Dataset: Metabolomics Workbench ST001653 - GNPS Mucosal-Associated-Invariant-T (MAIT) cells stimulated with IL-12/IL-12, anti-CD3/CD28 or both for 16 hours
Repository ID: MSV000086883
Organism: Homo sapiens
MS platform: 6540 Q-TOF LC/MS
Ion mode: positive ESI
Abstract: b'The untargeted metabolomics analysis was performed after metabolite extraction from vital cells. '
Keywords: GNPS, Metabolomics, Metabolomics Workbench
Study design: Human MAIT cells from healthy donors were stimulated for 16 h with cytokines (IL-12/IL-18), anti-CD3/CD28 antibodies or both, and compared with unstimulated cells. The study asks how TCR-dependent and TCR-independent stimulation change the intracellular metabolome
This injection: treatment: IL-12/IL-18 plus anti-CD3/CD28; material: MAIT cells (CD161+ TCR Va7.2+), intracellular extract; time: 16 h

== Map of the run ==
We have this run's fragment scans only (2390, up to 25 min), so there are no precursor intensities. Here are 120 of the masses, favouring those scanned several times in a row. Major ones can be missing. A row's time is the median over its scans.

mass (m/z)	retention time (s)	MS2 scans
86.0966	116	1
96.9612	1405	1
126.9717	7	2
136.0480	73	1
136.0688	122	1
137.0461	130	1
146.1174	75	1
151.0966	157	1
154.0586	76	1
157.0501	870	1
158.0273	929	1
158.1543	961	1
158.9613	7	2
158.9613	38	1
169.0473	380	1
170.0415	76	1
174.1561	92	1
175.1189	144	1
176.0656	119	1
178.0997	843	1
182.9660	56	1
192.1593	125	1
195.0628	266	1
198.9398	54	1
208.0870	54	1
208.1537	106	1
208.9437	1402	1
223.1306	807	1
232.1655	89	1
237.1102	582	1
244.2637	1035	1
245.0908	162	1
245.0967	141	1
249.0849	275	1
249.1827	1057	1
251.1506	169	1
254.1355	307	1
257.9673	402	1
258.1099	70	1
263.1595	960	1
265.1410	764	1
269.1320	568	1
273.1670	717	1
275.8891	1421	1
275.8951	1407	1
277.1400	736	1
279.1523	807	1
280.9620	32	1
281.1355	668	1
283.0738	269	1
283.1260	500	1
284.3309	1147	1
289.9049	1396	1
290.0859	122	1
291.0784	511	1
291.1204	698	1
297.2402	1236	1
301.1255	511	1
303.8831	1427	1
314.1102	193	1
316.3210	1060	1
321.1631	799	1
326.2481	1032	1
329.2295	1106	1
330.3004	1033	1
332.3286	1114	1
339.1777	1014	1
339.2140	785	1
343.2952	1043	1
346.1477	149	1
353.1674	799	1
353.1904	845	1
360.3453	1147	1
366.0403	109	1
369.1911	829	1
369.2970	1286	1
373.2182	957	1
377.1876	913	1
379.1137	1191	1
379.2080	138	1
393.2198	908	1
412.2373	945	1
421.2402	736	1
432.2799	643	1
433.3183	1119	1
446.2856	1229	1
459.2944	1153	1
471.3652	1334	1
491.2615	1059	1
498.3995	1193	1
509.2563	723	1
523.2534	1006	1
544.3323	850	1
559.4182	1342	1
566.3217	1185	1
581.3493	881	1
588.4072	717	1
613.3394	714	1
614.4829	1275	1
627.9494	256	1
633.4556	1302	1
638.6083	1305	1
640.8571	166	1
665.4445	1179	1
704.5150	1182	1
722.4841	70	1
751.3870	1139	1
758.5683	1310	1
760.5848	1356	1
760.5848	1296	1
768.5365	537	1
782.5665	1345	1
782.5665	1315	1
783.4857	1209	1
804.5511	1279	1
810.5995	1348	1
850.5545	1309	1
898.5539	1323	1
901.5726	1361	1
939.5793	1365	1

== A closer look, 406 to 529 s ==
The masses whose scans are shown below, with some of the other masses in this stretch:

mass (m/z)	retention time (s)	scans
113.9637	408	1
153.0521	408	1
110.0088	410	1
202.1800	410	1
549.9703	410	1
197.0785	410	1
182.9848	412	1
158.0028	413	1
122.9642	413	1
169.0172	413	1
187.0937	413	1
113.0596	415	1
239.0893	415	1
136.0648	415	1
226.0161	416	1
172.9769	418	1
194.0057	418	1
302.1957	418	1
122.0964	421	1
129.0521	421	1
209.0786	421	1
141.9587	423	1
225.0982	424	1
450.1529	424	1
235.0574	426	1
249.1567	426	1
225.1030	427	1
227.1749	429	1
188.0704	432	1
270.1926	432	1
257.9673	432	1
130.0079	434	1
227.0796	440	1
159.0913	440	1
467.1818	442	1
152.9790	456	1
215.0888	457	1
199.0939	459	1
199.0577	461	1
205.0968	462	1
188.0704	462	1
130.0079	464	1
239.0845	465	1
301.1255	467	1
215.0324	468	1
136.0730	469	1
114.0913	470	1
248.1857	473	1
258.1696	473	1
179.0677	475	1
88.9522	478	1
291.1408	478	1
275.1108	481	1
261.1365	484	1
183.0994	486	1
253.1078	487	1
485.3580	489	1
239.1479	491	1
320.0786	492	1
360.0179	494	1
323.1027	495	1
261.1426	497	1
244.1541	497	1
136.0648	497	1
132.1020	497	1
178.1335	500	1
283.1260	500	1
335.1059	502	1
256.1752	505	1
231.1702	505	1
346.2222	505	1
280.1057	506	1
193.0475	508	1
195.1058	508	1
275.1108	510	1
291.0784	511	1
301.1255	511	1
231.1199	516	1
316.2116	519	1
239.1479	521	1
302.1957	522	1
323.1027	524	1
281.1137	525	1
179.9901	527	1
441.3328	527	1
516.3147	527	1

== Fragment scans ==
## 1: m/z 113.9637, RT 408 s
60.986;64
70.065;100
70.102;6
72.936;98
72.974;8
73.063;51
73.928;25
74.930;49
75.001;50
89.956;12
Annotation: Reads as inorganic or metal-containing ion.

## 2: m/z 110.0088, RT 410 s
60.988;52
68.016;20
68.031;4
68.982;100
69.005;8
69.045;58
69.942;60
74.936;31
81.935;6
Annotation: Reads as inorganic or metal-containing ion.

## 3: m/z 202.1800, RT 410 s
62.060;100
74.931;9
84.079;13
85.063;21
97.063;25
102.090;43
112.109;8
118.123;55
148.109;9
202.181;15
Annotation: Likely 4-Hydroxy-1-(2-hydroxyethyl)-2,2,6,6-tetramethylpiperidine, CC1(C)CC(O)CC(C)(C)N1CCO (C11H23NO2, [M+H]+).
Peak formulas, by exact mass: 202.181 C11H24NO2+ (precursor) | 118.123 C6H16NO+ | 102.090 C5H12NO+ | 62.060 C2H8NO+
Candidates for C11H23NO2 [M+H]+, with the chance of each: 4-Hydroxy-1-(2-hydroxyethyl)-2,2,6,6-tetramethylpiperidine, CC1(C)CC(O)CC(C)(C)N1CCO (0.81) | something else (0.19)

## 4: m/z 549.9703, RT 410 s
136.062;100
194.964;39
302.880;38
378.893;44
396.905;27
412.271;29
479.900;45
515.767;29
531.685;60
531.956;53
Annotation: Reads as inorganic or metal-containing ion.

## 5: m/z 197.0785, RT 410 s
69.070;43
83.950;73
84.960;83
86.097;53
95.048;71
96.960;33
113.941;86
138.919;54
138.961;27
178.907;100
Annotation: Small ions: 69.070 C5H9+.

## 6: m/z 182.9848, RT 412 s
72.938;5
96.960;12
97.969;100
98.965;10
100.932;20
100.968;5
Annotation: Reads as inorganic or metal-containing ion.

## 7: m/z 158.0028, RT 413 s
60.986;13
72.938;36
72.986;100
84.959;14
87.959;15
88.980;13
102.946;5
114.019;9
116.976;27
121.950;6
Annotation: Reads as inorganic or metal-containing ion.

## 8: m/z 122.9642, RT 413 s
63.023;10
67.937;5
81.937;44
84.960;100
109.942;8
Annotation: Reads as inorganic or metal-containing ion.

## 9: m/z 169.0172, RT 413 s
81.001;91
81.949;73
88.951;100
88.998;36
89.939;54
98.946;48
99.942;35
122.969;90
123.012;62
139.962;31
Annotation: Reads as inorganic or metal-containing ion.

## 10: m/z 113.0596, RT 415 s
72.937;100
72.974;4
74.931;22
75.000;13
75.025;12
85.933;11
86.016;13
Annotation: Ion formula probably C6H9O2+. A better scan would help confirm this. Some main peaks are unassigned, so the spectrum may be mixed.

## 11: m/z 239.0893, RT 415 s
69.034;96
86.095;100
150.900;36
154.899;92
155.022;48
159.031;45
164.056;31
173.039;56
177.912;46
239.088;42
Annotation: Precursor loses C2H5NO2 to 164.056. Small ions: 69.034 C4H5O+.

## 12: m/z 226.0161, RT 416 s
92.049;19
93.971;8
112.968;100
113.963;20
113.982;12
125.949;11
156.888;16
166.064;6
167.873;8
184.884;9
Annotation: Reads as inorganic or metal-containing ion.

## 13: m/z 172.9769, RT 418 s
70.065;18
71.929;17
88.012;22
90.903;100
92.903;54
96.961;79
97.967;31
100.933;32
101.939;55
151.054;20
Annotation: Reads as inorganic or metal-containing ion.

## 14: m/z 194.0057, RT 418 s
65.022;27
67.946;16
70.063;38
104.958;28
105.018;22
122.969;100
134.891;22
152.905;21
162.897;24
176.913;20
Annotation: Reads as inorganic or metal-containing ion.

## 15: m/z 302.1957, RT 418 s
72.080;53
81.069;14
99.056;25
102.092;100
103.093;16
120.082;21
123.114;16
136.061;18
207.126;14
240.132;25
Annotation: Ion formula probably C15H28NO5+.

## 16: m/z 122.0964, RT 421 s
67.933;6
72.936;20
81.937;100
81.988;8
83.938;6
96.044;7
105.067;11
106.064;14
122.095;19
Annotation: Ion C8H12N+, likely [M+H]+ of C8H11N; structure open. Some main peaks are unassigned, so the spectrum may be mixed.

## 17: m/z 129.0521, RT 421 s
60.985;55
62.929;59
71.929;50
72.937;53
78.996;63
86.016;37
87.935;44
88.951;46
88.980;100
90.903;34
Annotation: Reads as inorganic or metal-containing ion. A better scan would help confirm this.

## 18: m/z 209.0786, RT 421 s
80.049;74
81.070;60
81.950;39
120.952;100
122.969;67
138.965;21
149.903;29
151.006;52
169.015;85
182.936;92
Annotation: Small ions: 81.070 C6H9+, 80.049 C5H6N+.

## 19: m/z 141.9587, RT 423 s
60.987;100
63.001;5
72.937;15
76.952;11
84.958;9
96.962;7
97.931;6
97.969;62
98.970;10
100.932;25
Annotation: Reads as inorganic or metal-containing ion.

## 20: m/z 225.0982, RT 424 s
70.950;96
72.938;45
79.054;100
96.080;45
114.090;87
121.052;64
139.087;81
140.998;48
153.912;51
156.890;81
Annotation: Small ions: 139.087 C7H11N2O+, 96.080 C6H10N+, 79.054 C6H7+.

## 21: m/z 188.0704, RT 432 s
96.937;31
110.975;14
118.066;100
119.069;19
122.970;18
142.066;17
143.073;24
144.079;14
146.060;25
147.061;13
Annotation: Ion formula C11H10NO2+; adduct and structure open.
Peak formulas, by exact mass: 146.060 C9H8NO+ | 143.073 C10H9N+• | 142.066 C10H8N+ | 118.066 C8H8N+

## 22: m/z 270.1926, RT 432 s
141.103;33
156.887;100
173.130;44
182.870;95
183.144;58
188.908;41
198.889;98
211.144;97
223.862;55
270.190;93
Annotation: Small ions: 141.103 C7H13N2O+.

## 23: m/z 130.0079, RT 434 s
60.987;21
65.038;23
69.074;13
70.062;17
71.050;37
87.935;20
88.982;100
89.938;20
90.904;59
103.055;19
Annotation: Small ions: 65.038 C5H5+.

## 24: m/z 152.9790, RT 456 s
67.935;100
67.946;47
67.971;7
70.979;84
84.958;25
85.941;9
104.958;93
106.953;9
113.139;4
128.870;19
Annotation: Reads as inorganic or metal-containing ion.

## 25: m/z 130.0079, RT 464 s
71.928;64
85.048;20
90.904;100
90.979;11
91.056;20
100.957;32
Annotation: Reads as inorganic or metal-containing ion.

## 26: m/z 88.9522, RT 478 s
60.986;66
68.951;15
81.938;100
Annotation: Reads as inorganic or metal-containing ion.

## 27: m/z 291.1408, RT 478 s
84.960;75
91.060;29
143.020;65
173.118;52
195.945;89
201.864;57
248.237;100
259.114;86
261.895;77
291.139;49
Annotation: Precursor loses CH4O to 259.114.

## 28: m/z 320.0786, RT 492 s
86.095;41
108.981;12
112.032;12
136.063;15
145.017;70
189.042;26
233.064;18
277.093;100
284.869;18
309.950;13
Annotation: Ion formula probably C11H15N5NaO3S+. This ion alone may not settle the call. Some main peaks are unassigned, so the spectrum may be mixed.

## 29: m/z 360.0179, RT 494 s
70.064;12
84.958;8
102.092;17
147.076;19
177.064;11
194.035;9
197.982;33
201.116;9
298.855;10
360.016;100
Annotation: Small ions: 147.076 C5H11N2O3+, 102.092 C5H12NO+.

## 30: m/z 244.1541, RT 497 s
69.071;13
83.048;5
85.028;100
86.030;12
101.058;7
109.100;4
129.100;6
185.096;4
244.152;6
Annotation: Ion formula C12H22NO4+; adduct and structure open.
Peak formulas, by exact mass: 244.152 C12H22NO4+ (precursor) | 85.028 C4H5O2+ | 69.071 C5H9+

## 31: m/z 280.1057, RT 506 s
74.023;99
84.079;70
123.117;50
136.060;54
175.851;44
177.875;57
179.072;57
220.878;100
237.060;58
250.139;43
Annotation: Small ions: 74.023 C2H4NO2+.

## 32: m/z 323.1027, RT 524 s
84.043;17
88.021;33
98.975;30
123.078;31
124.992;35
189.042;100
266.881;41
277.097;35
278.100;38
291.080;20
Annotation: Precursor loses CH2O2 to 277.097.

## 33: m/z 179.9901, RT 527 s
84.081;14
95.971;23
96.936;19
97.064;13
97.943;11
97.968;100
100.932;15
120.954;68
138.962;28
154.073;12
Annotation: Reads as inorganic or metal-containing ion.

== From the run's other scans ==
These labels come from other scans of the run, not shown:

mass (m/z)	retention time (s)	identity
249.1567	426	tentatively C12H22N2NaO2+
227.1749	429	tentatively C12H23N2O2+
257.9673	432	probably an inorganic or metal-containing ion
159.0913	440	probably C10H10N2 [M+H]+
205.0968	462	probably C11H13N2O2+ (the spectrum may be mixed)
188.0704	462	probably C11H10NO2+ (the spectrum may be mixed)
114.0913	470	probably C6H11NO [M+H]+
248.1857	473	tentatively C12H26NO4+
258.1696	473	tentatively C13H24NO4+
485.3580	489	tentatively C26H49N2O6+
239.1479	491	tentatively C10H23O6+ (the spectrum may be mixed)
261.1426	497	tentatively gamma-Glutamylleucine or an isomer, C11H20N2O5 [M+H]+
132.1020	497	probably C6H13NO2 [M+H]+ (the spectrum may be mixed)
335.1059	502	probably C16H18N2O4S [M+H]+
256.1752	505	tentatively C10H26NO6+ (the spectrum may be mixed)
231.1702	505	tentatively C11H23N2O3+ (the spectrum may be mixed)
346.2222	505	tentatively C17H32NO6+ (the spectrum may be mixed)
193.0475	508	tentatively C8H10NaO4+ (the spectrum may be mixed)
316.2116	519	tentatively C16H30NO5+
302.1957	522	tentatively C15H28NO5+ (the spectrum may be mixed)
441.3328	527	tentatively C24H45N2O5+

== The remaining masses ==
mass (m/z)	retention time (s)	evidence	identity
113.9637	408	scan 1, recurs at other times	probably an inorganic or metal-containing ion (perhaps background, or a peak's tail)
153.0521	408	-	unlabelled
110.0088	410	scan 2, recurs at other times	probably an inorganic or metal-containing ion (perhaps background, or a peak's tail)
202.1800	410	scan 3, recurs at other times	likely 4-Hydroxy-1-(2-hydroxyethyl)-2,2,6,6-tetramethylpiperidine, C11H23NO2 [M+H]+, usually a lab contaminant (perhaps background, or a peak's tail)
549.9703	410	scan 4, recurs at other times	probably an inorganic or metal-containing ion (perhaps background, or a peak's tail)
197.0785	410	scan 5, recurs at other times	unlabelled (perhaps background, or a peak's tail)
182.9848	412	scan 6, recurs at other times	probably an inorganic or metal-containing ion (perhaps background, or a peak's tail)
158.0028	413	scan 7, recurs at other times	probably an inorganic or metal-containing ion (perhaps background, or a peak's tail)
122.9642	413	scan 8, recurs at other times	probably an inorganic or metal-containing ion (perhaps background, or a peak's tail)
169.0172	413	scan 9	probably an inorganic or metal-containing ion
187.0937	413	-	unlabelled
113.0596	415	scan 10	tentatively C6H9O2+ (the spectrum may be mixed)
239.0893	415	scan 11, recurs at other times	unlabelled (perhaps background, or a peak's tail)
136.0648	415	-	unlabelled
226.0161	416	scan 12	probably an inorganic or metal-containing ion
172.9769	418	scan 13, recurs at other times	probably an inorganic or metal-containing ion (perhaps background, or a peak's tail)
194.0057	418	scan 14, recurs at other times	probably an inorganic or metal-containing ion (perhaps background, or a peak's tail)
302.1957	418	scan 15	tentatively C15H28NO5+
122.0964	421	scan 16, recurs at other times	probably C8H11N [M+H]+ (the spectrum may be mixed) (perhaps background, or a peak's tail)
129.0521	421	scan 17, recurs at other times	probably an inorganic or metal-containing ion (perhaps background, or a peak's tail)
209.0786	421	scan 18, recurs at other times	unlabelled (perhaps background, or a peak's tail)
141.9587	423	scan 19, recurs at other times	probably an inorganic or metal-containing ion (perhaps background, or a peak's tail)
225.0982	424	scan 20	unlabelled
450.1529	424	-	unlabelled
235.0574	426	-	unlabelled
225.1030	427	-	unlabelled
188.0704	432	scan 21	C11H10NO2+
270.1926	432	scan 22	unlabelled
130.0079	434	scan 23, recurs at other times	unlabelled (perhaps background, or a peak's tail)
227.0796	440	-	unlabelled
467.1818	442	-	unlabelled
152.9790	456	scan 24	probably an inorganic or metal-containing ion
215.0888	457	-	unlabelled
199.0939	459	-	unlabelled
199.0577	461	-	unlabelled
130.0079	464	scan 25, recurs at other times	probably an inorganic or metal-containing ion (perhaps background, or a peak's tail)
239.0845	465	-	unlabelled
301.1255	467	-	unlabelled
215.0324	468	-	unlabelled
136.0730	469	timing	probably [M+Na]+ of the molecule that gives 114.0913 (C6H11NO)
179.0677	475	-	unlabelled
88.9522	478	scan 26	probably an inorganic or metal-containing ion
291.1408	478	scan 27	unlabelled
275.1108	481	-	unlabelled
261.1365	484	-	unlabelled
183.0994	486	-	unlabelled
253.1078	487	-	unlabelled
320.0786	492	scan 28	tentatively C11H15N5NaO3S+ (the spectrum may be mixed)
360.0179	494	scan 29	unlabelled
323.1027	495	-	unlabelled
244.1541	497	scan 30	C12H22NO4+
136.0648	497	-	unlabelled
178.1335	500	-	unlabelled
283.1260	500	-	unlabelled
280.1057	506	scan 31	unlabelled
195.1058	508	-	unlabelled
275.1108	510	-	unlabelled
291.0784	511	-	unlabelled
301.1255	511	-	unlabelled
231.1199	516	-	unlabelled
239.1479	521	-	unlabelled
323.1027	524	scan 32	unlabelled
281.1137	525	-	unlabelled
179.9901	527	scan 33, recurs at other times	probably an inorganic or metal-containing ion (perhaps background, or a peak's tail)
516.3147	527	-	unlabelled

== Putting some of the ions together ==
- At 470 s, 2 masses probably come from one molecule, C6H11NO: 114.0913 [M+H]+ and 136.0730 [M+Na]+.